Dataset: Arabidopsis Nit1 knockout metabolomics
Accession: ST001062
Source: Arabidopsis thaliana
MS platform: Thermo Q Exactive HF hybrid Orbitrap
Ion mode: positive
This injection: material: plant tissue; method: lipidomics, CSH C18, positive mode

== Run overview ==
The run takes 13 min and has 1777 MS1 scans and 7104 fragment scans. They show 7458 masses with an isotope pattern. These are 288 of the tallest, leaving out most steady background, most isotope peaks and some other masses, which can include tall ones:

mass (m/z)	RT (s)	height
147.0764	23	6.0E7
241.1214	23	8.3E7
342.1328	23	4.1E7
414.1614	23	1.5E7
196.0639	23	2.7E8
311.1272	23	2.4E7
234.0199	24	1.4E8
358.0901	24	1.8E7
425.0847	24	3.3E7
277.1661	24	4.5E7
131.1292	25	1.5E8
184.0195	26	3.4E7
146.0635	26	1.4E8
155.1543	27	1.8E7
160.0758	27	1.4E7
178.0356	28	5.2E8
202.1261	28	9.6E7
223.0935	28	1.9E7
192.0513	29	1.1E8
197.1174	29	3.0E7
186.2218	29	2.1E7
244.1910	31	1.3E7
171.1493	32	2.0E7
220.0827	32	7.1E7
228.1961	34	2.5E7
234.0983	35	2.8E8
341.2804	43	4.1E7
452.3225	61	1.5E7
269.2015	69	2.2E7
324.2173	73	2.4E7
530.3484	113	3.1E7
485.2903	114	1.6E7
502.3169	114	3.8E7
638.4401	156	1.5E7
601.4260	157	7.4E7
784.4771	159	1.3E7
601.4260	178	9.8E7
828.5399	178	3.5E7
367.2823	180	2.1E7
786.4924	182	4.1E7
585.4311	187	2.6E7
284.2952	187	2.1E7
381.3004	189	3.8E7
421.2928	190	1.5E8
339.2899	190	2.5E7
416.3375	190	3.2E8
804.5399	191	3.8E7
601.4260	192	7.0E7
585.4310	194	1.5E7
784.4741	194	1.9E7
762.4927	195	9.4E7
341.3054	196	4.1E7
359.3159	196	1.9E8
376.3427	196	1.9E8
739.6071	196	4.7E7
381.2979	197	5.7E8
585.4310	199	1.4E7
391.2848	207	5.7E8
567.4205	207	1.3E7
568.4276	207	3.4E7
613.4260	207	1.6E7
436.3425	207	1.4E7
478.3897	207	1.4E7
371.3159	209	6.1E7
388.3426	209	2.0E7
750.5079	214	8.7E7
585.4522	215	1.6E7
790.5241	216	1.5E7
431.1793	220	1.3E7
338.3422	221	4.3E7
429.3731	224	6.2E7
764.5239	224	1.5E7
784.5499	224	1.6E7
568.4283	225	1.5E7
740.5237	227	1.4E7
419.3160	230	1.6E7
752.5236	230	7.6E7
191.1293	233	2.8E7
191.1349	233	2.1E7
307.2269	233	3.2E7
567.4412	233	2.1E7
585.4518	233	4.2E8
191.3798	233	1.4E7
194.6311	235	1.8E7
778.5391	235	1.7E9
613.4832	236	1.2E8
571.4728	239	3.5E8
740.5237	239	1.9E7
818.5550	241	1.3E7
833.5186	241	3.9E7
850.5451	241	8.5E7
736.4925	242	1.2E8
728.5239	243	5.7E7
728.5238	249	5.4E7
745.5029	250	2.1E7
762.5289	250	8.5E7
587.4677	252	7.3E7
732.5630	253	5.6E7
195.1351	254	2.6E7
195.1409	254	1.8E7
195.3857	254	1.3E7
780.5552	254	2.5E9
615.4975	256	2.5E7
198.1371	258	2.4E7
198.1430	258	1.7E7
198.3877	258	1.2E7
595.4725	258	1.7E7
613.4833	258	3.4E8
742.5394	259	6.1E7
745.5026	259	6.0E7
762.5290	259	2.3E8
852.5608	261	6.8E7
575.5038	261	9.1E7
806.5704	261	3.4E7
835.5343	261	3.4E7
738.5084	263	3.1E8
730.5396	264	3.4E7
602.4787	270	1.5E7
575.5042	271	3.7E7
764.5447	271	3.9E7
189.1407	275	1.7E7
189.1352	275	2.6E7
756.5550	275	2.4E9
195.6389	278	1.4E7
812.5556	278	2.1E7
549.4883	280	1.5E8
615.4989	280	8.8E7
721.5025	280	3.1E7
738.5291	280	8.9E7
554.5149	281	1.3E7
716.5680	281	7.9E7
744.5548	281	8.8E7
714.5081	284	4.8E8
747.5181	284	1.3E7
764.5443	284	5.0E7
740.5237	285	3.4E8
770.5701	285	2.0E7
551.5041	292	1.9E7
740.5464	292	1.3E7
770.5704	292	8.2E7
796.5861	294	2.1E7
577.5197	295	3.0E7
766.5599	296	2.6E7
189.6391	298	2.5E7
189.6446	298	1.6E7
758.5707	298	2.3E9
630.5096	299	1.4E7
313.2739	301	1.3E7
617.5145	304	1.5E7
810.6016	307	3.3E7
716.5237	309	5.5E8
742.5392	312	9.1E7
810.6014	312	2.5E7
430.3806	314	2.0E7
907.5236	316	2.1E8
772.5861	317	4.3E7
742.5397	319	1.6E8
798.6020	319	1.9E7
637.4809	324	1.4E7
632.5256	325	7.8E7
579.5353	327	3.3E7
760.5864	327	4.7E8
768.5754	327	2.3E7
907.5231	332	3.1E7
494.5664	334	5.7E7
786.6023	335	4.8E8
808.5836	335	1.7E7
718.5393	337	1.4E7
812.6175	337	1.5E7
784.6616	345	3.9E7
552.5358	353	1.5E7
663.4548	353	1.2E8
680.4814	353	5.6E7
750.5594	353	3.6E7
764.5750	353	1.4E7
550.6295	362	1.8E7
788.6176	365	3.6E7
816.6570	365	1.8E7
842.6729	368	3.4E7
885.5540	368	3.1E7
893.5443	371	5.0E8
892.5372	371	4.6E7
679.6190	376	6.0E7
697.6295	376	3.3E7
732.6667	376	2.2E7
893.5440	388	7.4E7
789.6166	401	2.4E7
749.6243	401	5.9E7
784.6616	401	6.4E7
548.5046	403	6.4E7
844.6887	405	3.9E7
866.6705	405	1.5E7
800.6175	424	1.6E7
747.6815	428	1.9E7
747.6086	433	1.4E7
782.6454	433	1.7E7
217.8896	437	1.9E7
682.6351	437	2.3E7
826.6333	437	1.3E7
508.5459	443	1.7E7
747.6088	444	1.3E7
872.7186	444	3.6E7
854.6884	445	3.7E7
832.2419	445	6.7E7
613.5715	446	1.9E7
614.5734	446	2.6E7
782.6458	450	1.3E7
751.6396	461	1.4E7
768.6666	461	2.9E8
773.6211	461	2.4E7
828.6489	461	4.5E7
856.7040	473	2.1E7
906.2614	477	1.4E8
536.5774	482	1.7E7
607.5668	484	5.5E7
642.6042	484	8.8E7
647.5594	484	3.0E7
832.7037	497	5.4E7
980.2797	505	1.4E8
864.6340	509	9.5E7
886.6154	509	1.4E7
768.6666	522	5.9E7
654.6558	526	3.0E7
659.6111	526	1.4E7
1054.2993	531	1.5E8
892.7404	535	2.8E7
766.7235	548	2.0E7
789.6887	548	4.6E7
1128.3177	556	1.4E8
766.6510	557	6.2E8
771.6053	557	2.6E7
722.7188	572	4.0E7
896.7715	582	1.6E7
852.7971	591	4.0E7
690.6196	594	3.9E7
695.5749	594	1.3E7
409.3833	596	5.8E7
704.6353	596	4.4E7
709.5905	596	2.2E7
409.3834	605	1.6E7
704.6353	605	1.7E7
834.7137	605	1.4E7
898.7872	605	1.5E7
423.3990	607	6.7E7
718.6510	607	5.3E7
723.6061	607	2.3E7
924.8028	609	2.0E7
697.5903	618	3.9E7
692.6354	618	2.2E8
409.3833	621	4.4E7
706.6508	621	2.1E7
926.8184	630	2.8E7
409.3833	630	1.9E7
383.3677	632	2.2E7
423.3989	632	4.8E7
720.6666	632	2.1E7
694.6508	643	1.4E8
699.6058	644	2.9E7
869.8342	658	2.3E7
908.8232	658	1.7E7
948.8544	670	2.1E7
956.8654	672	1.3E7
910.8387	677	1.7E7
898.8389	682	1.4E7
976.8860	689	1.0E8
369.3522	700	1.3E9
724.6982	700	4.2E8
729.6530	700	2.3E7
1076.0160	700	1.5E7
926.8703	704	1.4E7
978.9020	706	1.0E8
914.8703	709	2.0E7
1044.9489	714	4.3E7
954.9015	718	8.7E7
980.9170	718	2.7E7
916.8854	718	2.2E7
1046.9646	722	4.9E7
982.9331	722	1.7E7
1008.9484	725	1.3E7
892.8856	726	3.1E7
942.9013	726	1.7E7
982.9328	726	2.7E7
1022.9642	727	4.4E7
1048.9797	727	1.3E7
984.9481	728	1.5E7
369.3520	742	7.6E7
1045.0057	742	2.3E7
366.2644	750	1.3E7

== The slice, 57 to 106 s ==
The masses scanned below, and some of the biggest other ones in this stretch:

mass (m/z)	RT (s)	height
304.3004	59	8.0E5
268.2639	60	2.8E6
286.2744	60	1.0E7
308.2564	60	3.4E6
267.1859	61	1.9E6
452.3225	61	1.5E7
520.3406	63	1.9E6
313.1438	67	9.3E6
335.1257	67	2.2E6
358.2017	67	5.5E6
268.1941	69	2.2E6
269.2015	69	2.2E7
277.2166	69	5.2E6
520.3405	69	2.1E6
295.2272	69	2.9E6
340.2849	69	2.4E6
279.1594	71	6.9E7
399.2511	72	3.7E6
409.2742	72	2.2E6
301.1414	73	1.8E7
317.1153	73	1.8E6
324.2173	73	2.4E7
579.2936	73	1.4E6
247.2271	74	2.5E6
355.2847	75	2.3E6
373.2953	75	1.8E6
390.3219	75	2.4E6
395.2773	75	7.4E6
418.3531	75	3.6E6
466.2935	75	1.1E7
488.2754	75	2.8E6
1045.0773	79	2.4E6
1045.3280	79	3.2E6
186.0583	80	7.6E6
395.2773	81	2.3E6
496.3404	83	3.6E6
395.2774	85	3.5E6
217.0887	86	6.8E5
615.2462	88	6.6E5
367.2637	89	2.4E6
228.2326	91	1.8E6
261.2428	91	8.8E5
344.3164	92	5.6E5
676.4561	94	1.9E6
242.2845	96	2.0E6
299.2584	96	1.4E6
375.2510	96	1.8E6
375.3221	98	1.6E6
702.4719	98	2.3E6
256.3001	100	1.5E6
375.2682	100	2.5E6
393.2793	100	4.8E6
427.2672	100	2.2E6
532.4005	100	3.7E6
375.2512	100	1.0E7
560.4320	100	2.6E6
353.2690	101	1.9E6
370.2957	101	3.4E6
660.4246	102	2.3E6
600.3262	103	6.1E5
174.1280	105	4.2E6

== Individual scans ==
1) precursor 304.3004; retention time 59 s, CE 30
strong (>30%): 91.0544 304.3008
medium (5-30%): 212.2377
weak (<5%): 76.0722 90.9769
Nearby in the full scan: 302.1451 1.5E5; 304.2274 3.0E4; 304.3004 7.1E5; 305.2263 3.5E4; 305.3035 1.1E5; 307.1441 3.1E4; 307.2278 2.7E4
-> Benzododecinium, CCCCCCCCCCCC[N+](C)(C)Cc1ccccc1 or a close isomer (C21H38N, [M]+). (p = 0.97).
Fragment ions: m/z 91.0544 C7H7+; m/z 212.2377 C14H30N+ (loss of C7H8); m/z 304.3008 precursor

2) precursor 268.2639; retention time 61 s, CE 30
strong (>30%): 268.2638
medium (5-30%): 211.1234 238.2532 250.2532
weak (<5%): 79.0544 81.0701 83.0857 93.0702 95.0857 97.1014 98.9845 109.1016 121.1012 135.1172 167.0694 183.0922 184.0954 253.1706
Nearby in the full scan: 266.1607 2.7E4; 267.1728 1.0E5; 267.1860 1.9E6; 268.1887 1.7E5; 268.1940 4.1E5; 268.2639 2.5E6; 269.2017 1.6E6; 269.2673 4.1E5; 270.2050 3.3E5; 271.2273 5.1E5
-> Composition C17H34NO+; not identified further. (p = 0.99).
Fragment ions: m/z 79.0544 C6H7+; m/z 81.0701 C6H9+; m/z 83.0857 C6H11+; m/z 93.0702 C7H9+; m/z 95.0857 C7H11+; m/z 97.1014 C7H13+; m/z 109.1016 C8H13+; m/z 238.2532 C16H32N+ (loss of CH2O); m/z 250.2532 C17H32N+ (loss of H2O); m/z 268.2638 precursor

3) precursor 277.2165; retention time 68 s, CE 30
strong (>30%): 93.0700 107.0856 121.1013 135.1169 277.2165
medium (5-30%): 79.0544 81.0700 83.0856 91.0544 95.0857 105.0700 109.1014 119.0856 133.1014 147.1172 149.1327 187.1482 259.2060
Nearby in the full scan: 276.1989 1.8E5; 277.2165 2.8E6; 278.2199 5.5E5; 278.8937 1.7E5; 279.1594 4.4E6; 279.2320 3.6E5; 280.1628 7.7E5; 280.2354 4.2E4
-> Composition C18H29O2+; not identified further. (p = 1.00).
Fragment ions: m/z 79.0544 C6H7+; m/z 81.0700 C6H9+; m/z 83.0856 C6H11+; m/z 91.0544 C7H7+; m/z 93.0700 C7H9+; m/z 95.0857 C7H11+; m/z 105.0700 C8H9+; m/z 107.0856 C8H11+; m/z 109.1014 C8H13+; m/z 119.0856 C9H11+; m/z 133.1014 C10H13+; m/z 147.1172 C11H15+; m/z 149.1327 C11H17+; m/z 187.1482 C14H19+ (loss of C4H10O2); m/z 259.2060 C18H27O+ (loss of H2O); m/z 277.2165 precursor

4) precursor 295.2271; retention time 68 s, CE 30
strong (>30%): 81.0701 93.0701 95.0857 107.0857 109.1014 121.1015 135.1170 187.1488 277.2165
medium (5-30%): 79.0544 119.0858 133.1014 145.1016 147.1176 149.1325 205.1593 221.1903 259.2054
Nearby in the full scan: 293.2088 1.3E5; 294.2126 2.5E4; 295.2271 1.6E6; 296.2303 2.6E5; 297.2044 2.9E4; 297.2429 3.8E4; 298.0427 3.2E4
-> Composition C18H31O3+; not identified further. (p = 1.00).
Fragment ions: m/z 79.0544 C6H7+; m/z 81.0701 C6H9+; m/z 93.0701 C7H9+; m/z 95.0857 C7H11+; m/z 107.0857 C8H11+; m/z 109.1014 C8H13+; m/z 119.0858 C9H11+; m/z 133.1014 C10H13+; m/z 145.1016 C11H13+; m/z 147.1176 C11H15+; m/z 149.1325 C11H17+; m/z 205.1593 C14H21O+ (loss of C4H10O2); m/z 221.1903 C15H25O+ (loss of C3H6O2); m/z 259.2054 C18H27O+ (loss of 2 H2O); m/z 277.2165 C18H29O2+ (loss of H2O)

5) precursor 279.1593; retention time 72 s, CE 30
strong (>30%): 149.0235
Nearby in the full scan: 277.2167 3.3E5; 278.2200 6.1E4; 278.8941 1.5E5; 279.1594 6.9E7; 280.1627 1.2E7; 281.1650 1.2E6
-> [M+H]+ of C16H22O4; a weak lead is Dibutyl phthalate, CCCCOC(=O)c1ccccc1C(=O)OCCCC or something close to it. (p = 0.58). Class: Benzene and substituted derivatives.
Fragment ions: m/z 149.0235 C8H5O3+
Chance of each structure for C16H22O4 [M+H]+: Dibutyl phthalate, CCCCOC(=O)c1ccccc1C(=O)OCCCC (0.48); Diisobutyl phthalate, CC(C)COC(=O)c1ccccc1C(=O)OCC(C)C (0.07); Octyl hydrogen phthalate, CCCCCCCCOC(=O)c1ccccc1C(=O)O (0.05); other (0.40)

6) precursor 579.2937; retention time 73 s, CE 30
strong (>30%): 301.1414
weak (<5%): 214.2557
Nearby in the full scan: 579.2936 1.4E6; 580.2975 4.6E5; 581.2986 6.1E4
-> Ion formula probably C32H44NaO8+. (p = 0.89).
Fragment ions: m/z 301.1414 C16H22NaO4+

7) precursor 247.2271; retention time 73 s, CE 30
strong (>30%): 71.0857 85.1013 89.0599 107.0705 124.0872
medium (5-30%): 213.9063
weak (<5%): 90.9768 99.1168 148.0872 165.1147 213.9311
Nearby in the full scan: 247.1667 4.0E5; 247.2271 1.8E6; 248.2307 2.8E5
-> Composition C14H31O3+; not identified further. (p = 1.00).
Fragment ions: m/z 71.0857 C5H11+; m/z 85.1013 C6H13+; m/z 107.0705 C4H11O3+

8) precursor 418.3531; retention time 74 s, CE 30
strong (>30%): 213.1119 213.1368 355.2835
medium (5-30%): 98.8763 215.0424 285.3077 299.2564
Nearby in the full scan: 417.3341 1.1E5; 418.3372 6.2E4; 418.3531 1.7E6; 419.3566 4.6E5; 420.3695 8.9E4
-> Ion formula probably C23H48NO5+. A better scan would help confirm this.

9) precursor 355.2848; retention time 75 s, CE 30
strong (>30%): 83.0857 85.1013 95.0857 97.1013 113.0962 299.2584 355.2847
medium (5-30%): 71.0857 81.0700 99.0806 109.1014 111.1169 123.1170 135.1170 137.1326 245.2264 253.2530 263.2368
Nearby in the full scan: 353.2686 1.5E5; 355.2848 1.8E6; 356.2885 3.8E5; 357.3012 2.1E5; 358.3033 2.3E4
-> Composition C21H39O4+; not identified further. (p = 1.00).
Fragment ions: m/z 71.0857 C5H11+; m/z 81.0700 C6H9+; m/z 83.0857 C6H11+; m/z 85.1013 C6H13+; m/z 95.0857 C7H11+; m/z 97.1013 C7H13+; m/z 99.0806 C6H11O+; m/z 109.1014 C8H13+; m/z 111.1169 C8H15+; m/z 113.0962 C7H13O+; m/z 137.1326 C10H17+; m/z 245.2264 C18H29+; m/z 253.2530 C17H33O+; m/z 263.2368 C18H31O+ (loss of C3H8O3); m/z 299.2584 C18H35O3+ (loss of C3H4O); m/z 355.2847 precursor

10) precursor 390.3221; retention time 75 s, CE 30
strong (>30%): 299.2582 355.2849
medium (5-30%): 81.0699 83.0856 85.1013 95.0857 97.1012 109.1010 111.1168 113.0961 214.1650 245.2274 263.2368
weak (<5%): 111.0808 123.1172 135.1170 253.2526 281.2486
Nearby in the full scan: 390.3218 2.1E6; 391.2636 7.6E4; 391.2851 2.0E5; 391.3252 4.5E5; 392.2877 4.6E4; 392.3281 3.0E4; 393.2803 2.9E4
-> Probably MG 18:1;O, C21H40O5, as [M+NH4]+. (p = 0.71).
Fragment ions: m/z 81.0699 C6H9+; m/z 83.0856 C6H11+; m/z 85.1013 C6H13+; m/z 95.0857 C7H11+; m/z 97.1012 C7H13+; m/z 109.1010 C8H13+; m/z 111.1168 C8H15+; m/z 113.0961 C7H13O+; m/z 245.2274 C18H29+; m/z 263.2368 C18H31O+; m/z 299.2582 C18H35O3+ (loss of C3H9NO2); m/z 355.2849 C21H39O4+ (loss of H2O + NH3)

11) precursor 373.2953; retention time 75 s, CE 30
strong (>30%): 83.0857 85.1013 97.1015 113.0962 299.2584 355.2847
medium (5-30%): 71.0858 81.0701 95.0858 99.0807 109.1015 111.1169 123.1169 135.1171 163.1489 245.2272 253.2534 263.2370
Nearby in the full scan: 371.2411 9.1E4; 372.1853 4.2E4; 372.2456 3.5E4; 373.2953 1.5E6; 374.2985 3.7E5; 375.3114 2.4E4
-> Elutes with scan 10, and together they fit one molecule, C21H40O5, as [M+NH4]+ there and [M+H]+ here. So this ion is probably C21H41O5+.
Fragment ions: m/z 71.0858 C5H11+; m/z 81.0701 C6H9+; m/z 83.0857 C6H11+; m/z 85.1013 C6H13+; m/z 95.0858 C7H11+; m/z 97.1015 C7H13+; m/z 99.0807 C6H11O+; m/z 109.1015 C8H13+; m/z 111.1169 C8H15+; m/z 113.0962 C7H13O+; m/z 163.1489 C12H19+; m/z 245.2272 C18H29+; m/z 253.2534 C17H33O+; m/z 263.2370 C18H31O+; m/z 299.2584 C18H35O3+ (loss of C3H6O2); m/z 355.2847 C21H39O4+ (loss of H2O)

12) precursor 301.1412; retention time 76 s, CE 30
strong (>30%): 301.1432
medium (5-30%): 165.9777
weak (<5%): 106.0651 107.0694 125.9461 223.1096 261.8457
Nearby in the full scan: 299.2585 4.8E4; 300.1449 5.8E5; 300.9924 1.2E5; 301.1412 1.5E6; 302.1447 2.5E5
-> Composition C16H22NaO4+; not identified further. This ion alone may not settle the call.

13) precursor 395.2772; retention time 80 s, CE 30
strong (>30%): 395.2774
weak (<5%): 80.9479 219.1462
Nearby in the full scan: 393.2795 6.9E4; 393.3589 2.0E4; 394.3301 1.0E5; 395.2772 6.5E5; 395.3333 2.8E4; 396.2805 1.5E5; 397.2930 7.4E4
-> Composition C21H40NaO5+; not identified further. This ion alone may not settle the call.

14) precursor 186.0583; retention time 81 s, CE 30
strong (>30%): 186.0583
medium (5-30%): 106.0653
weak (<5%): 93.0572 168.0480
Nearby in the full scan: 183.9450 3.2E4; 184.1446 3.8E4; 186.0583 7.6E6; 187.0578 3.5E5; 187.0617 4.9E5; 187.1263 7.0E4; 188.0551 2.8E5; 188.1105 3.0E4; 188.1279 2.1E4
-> Ion formula probably C8H12NO2S+. The call may need more than this one scan. (p = 0.73).
Fragment ions: m/z 93.0572 C6H7N+•; m/z 106.0653 C7H8N+ (loss of CH4O2S); m/z 168.0480 C8H10NOS+ (loss of H2O); m/z 186.0583 precursor

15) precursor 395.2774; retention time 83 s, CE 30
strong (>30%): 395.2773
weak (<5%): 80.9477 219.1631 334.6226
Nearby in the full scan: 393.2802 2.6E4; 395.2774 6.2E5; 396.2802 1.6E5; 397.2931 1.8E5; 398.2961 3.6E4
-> Composition C21H40NaO5+; not identified further. This ion alone may not settle the call.

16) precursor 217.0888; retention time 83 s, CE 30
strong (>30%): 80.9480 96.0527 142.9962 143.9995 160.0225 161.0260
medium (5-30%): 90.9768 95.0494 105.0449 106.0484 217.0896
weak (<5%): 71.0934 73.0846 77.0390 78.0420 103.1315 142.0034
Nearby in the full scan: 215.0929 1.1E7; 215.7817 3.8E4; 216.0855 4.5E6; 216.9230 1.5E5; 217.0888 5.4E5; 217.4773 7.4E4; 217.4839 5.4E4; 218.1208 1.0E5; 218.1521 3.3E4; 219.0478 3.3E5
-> Neutral losses: C4H8 to 161.0260. Low-mass fragments fit 95.0494 C6H7O+.

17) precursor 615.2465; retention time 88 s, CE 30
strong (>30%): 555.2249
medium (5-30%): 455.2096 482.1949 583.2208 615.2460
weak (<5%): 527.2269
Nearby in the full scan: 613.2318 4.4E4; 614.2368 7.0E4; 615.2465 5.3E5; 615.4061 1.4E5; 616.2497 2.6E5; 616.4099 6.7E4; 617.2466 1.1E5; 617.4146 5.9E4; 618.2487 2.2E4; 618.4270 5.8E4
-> Likely formula C33H34N4O8 ([M+H]+, ion C33H35N4O8+). (p = 0.79). Class: Tetrapyrroles and derivatives.
Fragment ions: m/z 555.2249 C31H31N4O6+ (loss of C2H4O2); m/z 583.2208 C32H31N4O7+ (loss of CH4O); m/z 615.2460 precursor

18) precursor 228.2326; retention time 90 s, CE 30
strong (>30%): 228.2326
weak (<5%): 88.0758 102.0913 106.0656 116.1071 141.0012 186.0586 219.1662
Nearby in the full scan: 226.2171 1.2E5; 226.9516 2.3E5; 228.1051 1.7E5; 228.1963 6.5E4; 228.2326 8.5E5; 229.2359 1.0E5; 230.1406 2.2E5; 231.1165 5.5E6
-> Composition C14H30NO+; not identified further.

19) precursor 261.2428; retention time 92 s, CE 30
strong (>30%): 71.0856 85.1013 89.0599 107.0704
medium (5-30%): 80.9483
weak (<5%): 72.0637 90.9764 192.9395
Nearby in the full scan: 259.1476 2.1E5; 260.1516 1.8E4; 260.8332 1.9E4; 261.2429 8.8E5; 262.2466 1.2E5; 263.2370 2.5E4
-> Likely 2-(2-undecoxyethoxy)ethanol, CCCCCCCCCCCOCCOCCO or a close isomer (C15H32O3, [M+H]+). (p = 0.70).
Fragment ions: m/z 71.0856 C5H11+; m/z 85.1013 C6H13+; m/z 107.0704 C4H11O3+

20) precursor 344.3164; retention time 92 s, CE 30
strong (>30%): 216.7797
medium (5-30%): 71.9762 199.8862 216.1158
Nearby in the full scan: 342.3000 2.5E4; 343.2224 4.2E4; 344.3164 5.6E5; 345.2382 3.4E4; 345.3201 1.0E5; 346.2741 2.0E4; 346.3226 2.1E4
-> Composition C20H42NO3+; not identified further. Some main peaks are unassigned, so the spectrum may be mixed.

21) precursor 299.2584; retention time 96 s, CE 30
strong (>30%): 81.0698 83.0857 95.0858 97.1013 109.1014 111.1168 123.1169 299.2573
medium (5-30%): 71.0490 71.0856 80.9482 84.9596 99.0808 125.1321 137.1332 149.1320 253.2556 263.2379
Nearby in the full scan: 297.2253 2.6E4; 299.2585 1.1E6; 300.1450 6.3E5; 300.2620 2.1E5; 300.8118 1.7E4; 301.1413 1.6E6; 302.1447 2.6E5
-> Composition C18H35O3+; not identified further. (p = 1.00).
Fragment ions: m/z 71.0490 C4H7O+; m/z 71.0856 C5H11+; m/z 81.0698 C6H9+; m/z 83.0857 C6H11+; m/z 95.0858 C7H11+; m/z 97.1013 C7H13+; m/z 99.0808 C6H11O+; m/z 109.1014 C8H13+; m/z 111.1168 C8H15+; m/z 125.1321 C9H17+; m/z 137.1332 C10H17+; m/z 149.1320 C11H17+; m/z 263.2379 C18H31O+ (loss of 2 H2O); m/z 299.2573 precursor

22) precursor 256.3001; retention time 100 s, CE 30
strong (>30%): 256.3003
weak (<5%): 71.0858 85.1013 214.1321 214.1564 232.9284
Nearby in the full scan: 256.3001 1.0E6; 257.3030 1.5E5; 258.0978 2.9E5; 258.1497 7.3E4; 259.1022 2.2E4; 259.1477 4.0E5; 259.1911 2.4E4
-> Composition C17H38N+; not identified further. (p = 0.99).
Fragment ions: m/z 71.0858 C5H11+; m/z 85.1013 C6H13+; m/z 256.3003 precursor

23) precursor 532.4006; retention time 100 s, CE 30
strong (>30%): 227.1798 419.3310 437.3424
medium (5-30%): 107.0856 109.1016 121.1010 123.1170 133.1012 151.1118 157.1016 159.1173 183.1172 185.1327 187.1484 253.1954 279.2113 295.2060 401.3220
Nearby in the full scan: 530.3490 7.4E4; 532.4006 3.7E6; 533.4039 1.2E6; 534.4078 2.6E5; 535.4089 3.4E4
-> Composition C32H54NO5+; not identified further. (p = 0.99).
Fragment ions: m/z 107.0856 C8H11+; m/z 109.1016 C8H13+; m/z 133.1012 C10H13+; m/z 151.1118 C10H15O+; m/z 157.1016 C12H13+; m/z 159.1173 C12H15+; m/z 183.1172 C14H15+; m/z 185.1327 C14H17+; m/z 187.1484 C14H19+; m/z 227.1798 C17H23+; m/z 253.1954 C19H25+; m/z 279.2113 C21H27+; m/z 419.3310 C30H43O+; m/z 437.3424 C30H45O2+

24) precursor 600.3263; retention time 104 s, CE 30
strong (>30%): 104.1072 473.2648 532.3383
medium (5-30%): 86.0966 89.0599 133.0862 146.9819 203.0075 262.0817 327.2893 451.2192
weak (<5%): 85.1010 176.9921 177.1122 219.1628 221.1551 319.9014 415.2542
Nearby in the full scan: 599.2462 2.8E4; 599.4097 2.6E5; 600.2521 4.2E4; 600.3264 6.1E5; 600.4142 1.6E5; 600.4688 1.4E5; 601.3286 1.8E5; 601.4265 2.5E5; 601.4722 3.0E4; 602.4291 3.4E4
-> Low-mass fragments fit 133.0862 C6H13O3+, 104.1072 C5H14NO+, 89.0599 C4H9O2+, 86.0966 C5H12N+. Often a marker: 133.0862 (polyethylene glycol unit), 104.1072 (choline), 89.0599 (polyethylene glycol unit); isomers are possible.

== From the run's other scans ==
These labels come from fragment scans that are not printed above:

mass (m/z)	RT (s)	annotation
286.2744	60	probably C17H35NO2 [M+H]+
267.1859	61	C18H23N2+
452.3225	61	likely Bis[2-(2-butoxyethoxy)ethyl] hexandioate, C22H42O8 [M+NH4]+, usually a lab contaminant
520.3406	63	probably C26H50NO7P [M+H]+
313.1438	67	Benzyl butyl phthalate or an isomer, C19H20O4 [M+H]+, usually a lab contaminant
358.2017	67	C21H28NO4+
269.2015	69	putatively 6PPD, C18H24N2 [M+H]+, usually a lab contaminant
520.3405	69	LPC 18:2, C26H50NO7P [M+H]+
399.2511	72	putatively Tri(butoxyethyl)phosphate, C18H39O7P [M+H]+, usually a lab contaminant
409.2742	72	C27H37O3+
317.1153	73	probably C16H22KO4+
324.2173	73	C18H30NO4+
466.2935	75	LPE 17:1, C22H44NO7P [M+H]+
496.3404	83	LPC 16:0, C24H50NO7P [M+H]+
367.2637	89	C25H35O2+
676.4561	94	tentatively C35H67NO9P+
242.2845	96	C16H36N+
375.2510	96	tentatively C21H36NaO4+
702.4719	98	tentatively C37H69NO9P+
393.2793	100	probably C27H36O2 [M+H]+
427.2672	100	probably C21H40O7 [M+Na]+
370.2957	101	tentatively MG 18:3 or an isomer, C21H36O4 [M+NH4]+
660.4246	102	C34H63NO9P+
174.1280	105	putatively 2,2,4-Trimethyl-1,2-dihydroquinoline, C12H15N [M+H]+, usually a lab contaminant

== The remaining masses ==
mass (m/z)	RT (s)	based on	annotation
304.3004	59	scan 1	Benzododecinium or an isomer, C21H38N [M]+, usually a lab contaminant
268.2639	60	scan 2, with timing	probably [M+H-H2O]+ of the molecule that gives 286.2744 (C17H35NO2)
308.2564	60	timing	probably [M+Na]+ of the molecule that gives 286.2744 (C17H35NO2)
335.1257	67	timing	probably [M+Na]+ of the molecule that gives 313.1438 (Benzyl butyl phthalate or an isomer), usually a lab contaminant
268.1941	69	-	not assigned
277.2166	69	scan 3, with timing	C18H29O2+, probably an in-source fragment of the molecule that gives 295.2272 (C18H31O3+)
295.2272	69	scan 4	C18H31O3+
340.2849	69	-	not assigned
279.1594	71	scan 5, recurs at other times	tentatively Dibutyl phthalate or an isomer, C16H22O4 [M+H]+, usually a lab contaminant (perhaps background, or a peak's tail)
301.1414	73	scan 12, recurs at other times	probably C16H22NaO4+ (perhaps background, or a peak's tail)
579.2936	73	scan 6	tentatively C32H44NaO8+
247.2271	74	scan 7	C14H31O3+
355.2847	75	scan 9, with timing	probably [M+H-H2O]+ of the molecule that gives 390.3219 (likely MG 18:1;O)
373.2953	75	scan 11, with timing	probably [M+H]+ of the molecule that gives 390.3219 (likely MG 18:1;O)
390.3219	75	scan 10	likely MG 18:1;O, C21H40O5 [M+NH4]+
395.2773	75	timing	probably [M+Na]+ of the molecule that gives 390.3219 (likely MG 18:1;O)
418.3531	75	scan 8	tentatively C23H48NO5+
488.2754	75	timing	probably [M+Na]+ of the molecule that gives 466.2935 (LPE 17:1)
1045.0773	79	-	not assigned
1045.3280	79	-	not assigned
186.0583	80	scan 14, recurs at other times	tentatively C8H12NO2S+ (perhaps background, or a peak's tail)
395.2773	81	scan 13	probably C21H40NaO5+
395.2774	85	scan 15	probably C21H40NaO5+
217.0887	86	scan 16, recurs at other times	not assigned (perhaps background, or a peak's tail)
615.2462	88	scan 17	probably C33H34N4O8 [M+H]+
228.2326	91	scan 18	probably C14H30NO+
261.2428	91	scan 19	likely 2-(2-undecoxyethoxy)ethanol or an isomer, C15H32O3 [M+H]+, usually a lab contaminant
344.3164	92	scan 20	probably C20H42NO3+ (the spectrum may be mixed)
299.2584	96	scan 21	C18H35O3+
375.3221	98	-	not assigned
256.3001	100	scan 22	C17H38N+
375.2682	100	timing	probably [M+H-H2O]+ of the molecule that gives 393.2793 (C27H36O2)
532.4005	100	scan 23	C32H54NO5+
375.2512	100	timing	probably [M+Na]+ of the molecule that gives 370.2957 (tentatively MG 18:3 or an isomer)
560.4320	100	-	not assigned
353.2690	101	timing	probably [M+H]+ of the molecule that gives 370.2957 (tentatively MG 18:3 or an isomer)
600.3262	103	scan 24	not assigned

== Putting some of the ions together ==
- At 60 s, 3 masses probably come from one molecule, C17H35NO2: 286.2744 [M+H]+, 308.2564 [M+Na]+ and 268.2639 [M+H-H2O]+.
- At 67 s, 2 masses probably come from one molecule, Benzyl butyl phthalate or an isomer (C19H20O4), usually a lab contaminant: 313.1438 [M+H]+ and 335.1257 [M+Na]+.
- At 75 s, 4 masses probably come from one molecule, likely MG 18:1;O (C21H40O5): 390.3219 [M+NH4]+, 373.2953 [M+H]+, 395.2773 [M+Na]+ and 355.2847 [M+H-H2O]+.
- At 75 s, 2 masses probably come from one molecule, LPE 17:1 (C22H44NO7P): 466.2935 [M+H]+ and 488.2754 [M+Na]+.
- At 100 s, 2 masses probably come from one molecule, C27H36O2: 393.2793 [M+H]+ and 375.2682 [M+H-H2O]+.
- At 101 s, 3 masses probably come from one molecule, tentatively MG 18:3 or an isomer (C21H36O4): 370.2957 [M+NH4]+, 353.2690 [M+H]+ and 375.2512 [M+Na]+.